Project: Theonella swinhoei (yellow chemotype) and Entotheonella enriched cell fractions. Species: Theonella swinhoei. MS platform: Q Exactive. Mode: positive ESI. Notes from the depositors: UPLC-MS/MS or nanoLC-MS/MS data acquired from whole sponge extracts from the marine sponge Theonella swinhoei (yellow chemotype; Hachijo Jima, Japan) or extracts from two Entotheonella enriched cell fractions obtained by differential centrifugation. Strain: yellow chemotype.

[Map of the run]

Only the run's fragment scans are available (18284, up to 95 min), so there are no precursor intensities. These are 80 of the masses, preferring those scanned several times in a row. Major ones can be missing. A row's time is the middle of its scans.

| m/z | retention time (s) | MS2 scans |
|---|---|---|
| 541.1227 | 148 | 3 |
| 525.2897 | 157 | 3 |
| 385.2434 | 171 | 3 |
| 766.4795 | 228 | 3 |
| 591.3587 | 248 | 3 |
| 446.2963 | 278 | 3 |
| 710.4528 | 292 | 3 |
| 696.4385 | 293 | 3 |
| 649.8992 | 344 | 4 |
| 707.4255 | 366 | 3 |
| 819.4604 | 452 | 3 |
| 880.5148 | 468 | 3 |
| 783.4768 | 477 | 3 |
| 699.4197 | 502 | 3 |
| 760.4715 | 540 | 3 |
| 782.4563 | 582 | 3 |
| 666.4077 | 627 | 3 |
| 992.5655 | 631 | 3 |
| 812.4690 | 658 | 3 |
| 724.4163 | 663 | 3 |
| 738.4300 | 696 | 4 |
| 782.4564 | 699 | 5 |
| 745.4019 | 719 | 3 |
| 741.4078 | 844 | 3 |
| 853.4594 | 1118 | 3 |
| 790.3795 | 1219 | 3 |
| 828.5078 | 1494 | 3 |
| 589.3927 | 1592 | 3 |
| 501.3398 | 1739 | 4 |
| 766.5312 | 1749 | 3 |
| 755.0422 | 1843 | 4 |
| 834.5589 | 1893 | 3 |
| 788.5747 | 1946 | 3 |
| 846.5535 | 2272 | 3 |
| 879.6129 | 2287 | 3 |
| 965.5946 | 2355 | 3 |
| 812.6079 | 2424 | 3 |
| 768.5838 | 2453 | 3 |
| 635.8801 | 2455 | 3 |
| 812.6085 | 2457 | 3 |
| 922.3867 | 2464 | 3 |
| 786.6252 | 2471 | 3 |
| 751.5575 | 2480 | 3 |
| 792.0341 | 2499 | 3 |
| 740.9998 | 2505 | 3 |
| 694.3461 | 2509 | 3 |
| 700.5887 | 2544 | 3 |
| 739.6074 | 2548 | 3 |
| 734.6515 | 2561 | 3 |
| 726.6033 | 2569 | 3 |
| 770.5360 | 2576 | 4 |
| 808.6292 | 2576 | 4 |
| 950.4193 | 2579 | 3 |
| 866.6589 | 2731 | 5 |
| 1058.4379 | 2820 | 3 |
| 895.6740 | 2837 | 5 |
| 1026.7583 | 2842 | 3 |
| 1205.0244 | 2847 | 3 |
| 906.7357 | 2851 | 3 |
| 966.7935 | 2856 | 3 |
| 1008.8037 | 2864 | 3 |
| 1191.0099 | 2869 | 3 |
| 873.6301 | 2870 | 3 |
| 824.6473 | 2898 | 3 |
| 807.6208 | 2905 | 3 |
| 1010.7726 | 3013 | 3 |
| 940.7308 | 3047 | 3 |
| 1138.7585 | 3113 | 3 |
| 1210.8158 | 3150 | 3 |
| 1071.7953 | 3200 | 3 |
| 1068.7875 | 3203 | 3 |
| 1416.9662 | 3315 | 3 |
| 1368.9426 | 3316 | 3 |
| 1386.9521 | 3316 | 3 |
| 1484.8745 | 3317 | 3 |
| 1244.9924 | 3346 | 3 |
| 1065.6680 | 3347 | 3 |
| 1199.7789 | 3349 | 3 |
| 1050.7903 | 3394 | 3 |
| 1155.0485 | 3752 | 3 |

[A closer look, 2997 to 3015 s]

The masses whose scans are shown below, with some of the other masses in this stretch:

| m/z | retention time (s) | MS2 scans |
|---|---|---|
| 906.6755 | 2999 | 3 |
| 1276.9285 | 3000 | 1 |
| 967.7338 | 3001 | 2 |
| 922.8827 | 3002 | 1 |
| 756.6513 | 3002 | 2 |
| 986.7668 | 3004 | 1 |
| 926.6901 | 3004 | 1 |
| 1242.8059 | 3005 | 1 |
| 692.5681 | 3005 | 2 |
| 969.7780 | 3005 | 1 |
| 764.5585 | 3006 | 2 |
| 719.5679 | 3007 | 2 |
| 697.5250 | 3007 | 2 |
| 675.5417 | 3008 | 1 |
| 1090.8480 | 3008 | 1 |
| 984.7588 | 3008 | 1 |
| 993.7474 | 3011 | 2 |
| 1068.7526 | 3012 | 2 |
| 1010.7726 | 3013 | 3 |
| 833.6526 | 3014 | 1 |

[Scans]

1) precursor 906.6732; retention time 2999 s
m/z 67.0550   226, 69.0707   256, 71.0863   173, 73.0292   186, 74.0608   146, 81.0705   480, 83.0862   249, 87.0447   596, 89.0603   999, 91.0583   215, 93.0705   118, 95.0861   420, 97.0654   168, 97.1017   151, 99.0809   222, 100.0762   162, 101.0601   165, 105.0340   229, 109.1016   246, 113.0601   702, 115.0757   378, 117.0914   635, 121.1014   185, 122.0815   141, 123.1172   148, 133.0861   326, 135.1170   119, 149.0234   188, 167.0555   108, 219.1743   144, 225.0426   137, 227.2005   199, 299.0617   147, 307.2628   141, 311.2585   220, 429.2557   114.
By mass alone: 122.0815 C4H12NO3+, 97.1017 C7H13+, 89.0603 C4H9O2+, 87.0447 C4H7O2+, 83.0862 C6H11+, 81.0705 C6H9+, 74.0608 C3H8NO+, 73.0292 C3H5O2+, 71.0863 C5H11+, 69.0707 C5H9+, 67.0550 C5H7+. Commonly read as 89.0603 (polyethylene glycol unit), though other structures fit. Formula: undetermined. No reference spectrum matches.

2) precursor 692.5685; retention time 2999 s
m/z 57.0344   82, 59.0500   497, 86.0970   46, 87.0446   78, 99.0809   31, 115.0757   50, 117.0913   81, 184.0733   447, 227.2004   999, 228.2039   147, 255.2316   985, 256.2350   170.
By mass alone: 87.0446 C4H7O2+, 59.0500 C3H7O+, 57.0344 C3H5O+. Ranked ion formulas (unconfirmed): C38H78NO9+ 0.47. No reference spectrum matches.

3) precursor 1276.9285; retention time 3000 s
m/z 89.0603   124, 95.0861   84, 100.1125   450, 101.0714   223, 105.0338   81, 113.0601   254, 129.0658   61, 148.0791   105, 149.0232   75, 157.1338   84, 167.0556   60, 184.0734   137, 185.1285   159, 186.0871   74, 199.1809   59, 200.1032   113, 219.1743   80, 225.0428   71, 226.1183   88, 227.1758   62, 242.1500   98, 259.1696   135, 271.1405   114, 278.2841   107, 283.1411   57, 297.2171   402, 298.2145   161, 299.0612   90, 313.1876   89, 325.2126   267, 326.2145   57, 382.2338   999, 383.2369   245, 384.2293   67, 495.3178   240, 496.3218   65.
By mass alone: 101.0714 C4H9N2O+, 100.1125 C6H14N+, 89.0603 C4H9O2+. Formula: undetermined. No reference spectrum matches.

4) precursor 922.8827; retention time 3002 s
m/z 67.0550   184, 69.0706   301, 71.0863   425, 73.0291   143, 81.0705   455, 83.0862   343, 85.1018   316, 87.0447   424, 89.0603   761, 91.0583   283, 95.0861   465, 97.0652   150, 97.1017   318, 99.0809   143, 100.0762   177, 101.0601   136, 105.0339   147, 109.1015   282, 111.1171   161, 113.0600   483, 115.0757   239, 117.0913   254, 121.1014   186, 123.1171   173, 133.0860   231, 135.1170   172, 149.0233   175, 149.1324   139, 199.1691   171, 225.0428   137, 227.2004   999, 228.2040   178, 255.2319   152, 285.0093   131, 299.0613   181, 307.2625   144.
By mass alone: 111.1171 C8H15+, 97.1017 C7H13+, 89.0603 C4H9O2+, 87.0447 C4H7O2+, 85.1018 C6H13+, 83.0862 C6H11+, 81.0705 C6H9+, 73.0291 C3H5O2+, 71.0863 C5H11+, 69.0706 C5H9+, 67.0550 C5H7+. Commonly read as 89.0603 (polyethylene glycol unit), though other structures fit. Formula: undetermined. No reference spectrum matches.

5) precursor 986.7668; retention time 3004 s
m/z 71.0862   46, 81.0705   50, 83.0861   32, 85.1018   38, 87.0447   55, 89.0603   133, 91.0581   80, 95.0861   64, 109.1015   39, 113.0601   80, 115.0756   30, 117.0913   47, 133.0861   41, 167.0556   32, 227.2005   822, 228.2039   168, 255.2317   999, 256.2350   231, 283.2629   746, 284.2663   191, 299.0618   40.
Tentative composition C52H106NO15+. What was isolated is the M+2 isotope of that ion.

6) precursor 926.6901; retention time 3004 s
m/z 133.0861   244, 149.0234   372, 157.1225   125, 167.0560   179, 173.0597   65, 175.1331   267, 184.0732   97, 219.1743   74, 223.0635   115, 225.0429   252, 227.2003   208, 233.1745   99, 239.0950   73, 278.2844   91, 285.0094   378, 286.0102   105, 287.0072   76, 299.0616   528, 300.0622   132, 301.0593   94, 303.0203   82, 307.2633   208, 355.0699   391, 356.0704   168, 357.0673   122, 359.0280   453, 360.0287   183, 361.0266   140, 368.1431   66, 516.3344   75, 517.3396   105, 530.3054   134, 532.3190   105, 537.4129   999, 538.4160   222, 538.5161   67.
Likely siloxane background ion.

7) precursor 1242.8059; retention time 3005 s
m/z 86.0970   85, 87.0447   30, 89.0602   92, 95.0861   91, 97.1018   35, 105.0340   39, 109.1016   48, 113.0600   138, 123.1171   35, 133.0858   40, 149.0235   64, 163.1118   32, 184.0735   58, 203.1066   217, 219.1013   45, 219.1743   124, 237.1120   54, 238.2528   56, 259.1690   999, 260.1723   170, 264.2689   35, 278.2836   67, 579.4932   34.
By mass alone: 89.0602 C4H9O2+, 86.0970 C5H12N+. Formula: undetermined. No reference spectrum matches.

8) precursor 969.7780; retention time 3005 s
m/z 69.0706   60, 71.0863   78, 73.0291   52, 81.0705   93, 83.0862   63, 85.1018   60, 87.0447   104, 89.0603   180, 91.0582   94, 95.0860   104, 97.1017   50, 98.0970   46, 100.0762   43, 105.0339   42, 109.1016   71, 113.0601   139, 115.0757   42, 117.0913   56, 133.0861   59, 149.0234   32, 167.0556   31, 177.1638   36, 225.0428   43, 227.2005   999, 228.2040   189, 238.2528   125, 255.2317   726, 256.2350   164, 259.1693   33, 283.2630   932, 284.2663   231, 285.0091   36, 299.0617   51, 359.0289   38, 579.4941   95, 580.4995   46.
By mass alone: 97.1017 C7H13+, 89.0603 C4H9O2+, 87.0447 C4H7O2+, 85.1018 C6H13+, 83.0862 C6H11+, 81.0705 C6H9+, 73.0291 C3H5O2+, 71.0863 C5H11+, 69.0706 C5H9+. Commonly read as 89.0603 (polyethylene glycol unit), though other structures fit. Formula: undetermined. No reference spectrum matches.

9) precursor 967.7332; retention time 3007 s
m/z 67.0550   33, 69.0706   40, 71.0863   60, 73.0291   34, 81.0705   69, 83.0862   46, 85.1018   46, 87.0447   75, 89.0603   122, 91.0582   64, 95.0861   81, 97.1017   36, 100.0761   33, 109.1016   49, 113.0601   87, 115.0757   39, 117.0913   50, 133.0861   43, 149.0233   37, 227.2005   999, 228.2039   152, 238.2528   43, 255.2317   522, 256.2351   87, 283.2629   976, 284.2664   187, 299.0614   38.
Tentative composition C52H103O15+. Another ion of the same compound would help confirm this.
Peak formulas, by exact mass:
- 71.0863 C5H11+
- 81.0705 C6H9+
- 83.0862 C6H11+
- 85.1018 C6H13+
- 87.0447 C4H7O2+
- 95.0861 C7H11+
- 109.1016 C8H13+
- 113.0601 C6H9O2+
- 117.0913 C6H13O2+
- 227.2005 C14H27O2+
- 255.2317 C16H31O2+
- 283.2629 C18H35O2+

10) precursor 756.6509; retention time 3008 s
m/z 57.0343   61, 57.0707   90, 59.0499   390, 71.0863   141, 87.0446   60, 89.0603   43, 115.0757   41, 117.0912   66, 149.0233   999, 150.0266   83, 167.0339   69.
By mass alone: 87.0446 C4H7O2+, 71.0863 C5H11+, 59.0499 C3H7O+, 57.0707 C4H9+, 57.0343 C3H5O+. Formula: undetermined. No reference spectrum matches.

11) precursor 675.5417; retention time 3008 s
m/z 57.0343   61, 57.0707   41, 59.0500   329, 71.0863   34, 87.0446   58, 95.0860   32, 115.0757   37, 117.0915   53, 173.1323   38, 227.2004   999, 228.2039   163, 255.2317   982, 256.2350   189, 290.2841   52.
Tentative composition C38H75O9+. Another ion of the same compound would help confirm this.
Peak formulas, by exact mass:
- 57.0343 C3H5O+
- 57.0707 C4H9+
- 59.0500 C3H7O+
- 87.0446 C4H7O2+
- 117.0915 C6H13O2+
- 227.2004 C14H27O2+
- 255.2317 C16H31O2+

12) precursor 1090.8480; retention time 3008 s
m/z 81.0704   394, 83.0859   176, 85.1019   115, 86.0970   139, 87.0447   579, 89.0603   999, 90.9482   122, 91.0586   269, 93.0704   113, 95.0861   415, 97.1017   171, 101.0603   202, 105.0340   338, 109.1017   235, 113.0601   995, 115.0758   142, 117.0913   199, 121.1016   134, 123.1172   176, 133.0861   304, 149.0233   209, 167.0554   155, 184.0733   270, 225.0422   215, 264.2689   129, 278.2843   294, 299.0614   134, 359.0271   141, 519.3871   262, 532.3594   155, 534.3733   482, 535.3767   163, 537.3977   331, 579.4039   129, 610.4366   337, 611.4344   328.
By mass alone: 97.1017 C7H13+, 89.0603 C4H9O2+, 87.0447 C4H7O2+, 86.0970 C5H12N+, 85.1019 C6H13+, 83.0859 C6H11+. Commonly read as 89.0603 (polyethylene glycol unit), though other structures fit. Formula: undetermined. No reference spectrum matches.

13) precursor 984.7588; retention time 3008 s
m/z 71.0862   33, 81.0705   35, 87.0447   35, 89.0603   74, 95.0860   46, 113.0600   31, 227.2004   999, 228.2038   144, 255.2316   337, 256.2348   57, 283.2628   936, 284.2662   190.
[M+NH4]+ of C52H102O15; a weak lead is CCCCCCCCCCCCCCCC(=O)OCCOCCOCCOCCOCCOCCOCCOCCOCCOCCOCCOCCOC(=O)CCCCCCCCCCC or something close to it. Likely class: Glycerolipids.
Peak formulas, by exact mass:
- 95.0860 C7H11+
- 227.2004 C14H27O2+
- 255.2316 C16H31O2+
- 283.2628 C18H35O2+

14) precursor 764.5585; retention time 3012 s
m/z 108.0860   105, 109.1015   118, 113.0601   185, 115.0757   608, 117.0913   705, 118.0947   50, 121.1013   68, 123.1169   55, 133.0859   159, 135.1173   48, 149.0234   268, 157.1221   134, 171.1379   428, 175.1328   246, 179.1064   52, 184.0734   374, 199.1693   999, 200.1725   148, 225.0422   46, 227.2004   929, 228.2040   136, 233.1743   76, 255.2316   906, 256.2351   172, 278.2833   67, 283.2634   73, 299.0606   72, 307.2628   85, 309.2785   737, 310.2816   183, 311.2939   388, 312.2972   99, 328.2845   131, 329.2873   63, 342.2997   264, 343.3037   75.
Tentatively the lipid PC O-36:6 (C44H78NO7P, [M+H]+).
Peak formulas, by exact mass:
- 109.1015 C8H13+
- 113.0601 C6H9O2+
- 115.0757 C6H11O2+
- 117.0913 C6H13O2+
- 121.1013 C9H13+
- 123.1169 C9H15+
- 135.1173 C10H15+
- 157.1221 C9H17O2+
- 171.1379 C10H19O2+
- 175.1328 C9H19O3+
- 179.1064 C11H15O2+
- 184.0734 C5H15NO4P+
- 199.1693 C12H23O2+
- 227.2004 C14H27O2+
- 233.1743 C12H25O4+
- 255.2316 C16H31O2+
- 278.2833 C19H36N+
- 283.2634 C18H35O2+
- 307.2628 C20H35O2+
- 309.2785 C20H37O2+
- 311.2939 C20H39O2+
- 328.2845 C19H38NO3+
- 342.2997 C20H40NO3+

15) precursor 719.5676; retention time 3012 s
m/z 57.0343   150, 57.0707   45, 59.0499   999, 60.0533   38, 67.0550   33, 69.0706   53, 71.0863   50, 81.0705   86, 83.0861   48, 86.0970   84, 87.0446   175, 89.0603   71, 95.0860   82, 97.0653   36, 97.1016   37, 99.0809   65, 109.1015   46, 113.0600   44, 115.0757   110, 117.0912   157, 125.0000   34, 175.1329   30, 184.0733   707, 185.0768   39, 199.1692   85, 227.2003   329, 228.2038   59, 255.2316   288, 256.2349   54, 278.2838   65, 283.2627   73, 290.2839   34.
By mass alone: 89.0603 C4H9O2+, 87.0446 C4H7O2+, 86.0970 C5H12N+, 81.0705 C6H9+, 71.0863 C5H11+, 69.0706 C5H9+, 59.0499 C3H7O+, 57.0343 C3H5O+. Formula: undetermined. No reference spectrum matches.

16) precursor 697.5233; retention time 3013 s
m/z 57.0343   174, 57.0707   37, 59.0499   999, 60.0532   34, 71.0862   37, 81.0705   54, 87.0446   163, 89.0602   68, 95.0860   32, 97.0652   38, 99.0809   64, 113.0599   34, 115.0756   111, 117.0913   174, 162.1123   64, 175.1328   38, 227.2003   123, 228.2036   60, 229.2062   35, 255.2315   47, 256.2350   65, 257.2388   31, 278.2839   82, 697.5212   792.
Likely formula C38H74O9 ([M+Na]+, ion C38H74NaO9+). Another ion of the same compound would help confirm this.
Peak formulas, by exact mass:
- 57.0343 C3H5O+
- 59.0499 C3H7O+
- 81.0705 C6H9+
- 87.0446 C4H7O2+
- 99.0809 C6H11O+
- 115.0756 C6H11O2+
- 117.0913 C6H13O2+
- 227.2003 C14H27O2+
- 255.2315 C16H31O2+
- 697.5212 C38H74NaO9+ precursor

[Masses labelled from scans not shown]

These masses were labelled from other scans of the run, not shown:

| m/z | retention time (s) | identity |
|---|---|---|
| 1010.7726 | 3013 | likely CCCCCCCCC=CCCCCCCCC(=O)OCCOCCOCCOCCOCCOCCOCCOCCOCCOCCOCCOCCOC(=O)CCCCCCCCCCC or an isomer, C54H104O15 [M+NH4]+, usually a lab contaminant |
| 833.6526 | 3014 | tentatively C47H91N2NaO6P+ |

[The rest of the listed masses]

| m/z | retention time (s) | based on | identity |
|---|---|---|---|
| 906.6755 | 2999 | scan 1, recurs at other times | no label (perhaps background, or a peak's tail) |
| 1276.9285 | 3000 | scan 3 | no label |
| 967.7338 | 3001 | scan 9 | tentatively C52H103O15+ |
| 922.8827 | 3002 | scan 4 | no label |
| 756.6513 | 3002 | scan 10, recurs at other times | no label (perhaps background, or a peak's tail) |
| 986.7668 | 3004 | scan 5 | perhaps an isotope peak of C52H106NO15+ |
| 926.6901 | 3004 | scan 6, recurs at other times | probably a siloxane background ion (perhaps background, or a peak's tail) |
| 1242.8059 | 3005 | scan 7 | no label |
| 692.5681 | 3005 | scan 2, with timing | probably [M+NH4]+ of the molecule that gives 697.5250 (C38H74O9) |
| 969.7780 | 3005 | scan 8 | no label |
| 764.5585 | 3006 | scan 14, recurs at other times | tentatively PC O-36:6, C44H78NO7P [M+H]+ (perhaps background, or a peak's tail) |
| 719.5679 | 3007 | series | probably an ethoxylated polymer, in a series with steps of C2H4O |
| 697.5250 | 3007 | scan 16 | probably C38H74O9 [M+Na]+ |
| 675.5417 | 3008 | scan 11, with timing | probably [M+H]+ of the molecule that gives 697.5250 (C38H74O9) |
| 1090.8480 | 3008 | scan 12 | no label |
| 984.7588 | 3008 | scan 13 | tentatively CCCCCCCCCCCCCCCC(=O)OCCOCCOCCOCCOCCOCCOCCOCCOCCOCCOCCOCCOC(=O)CCCCCCCCCCC or an isomer, C52H102O15 [M+NH4]+, usually a lab contaminant |
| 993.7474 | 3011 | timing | probably [M+H]+ of the molecule that gives 1010.7726 (C54H104O15), usually a lab contaminant |
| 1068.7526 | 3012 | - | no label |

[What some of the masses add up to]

- At 3007 s, 3 masses probably come from one molecule, C38H74O9: 697.5250 [M+Na]+, 675.5417 [M+H]+ and 692.5681 [M+NH4]+.
- At 3013 s, 2 masses probably come from one molecule, likely CCCCCCCCC=CCCCCCCCC(=O)OCCOCCOCCOCCOCCOCCOCCOCCOCCOCCOCCOCCOC(=O)CCCCCCCCCCC or an isomer (C54H104O15), usually a lab contaminant: 1010.7726 [M+NH4]+ and 993.7474 [M+H]+.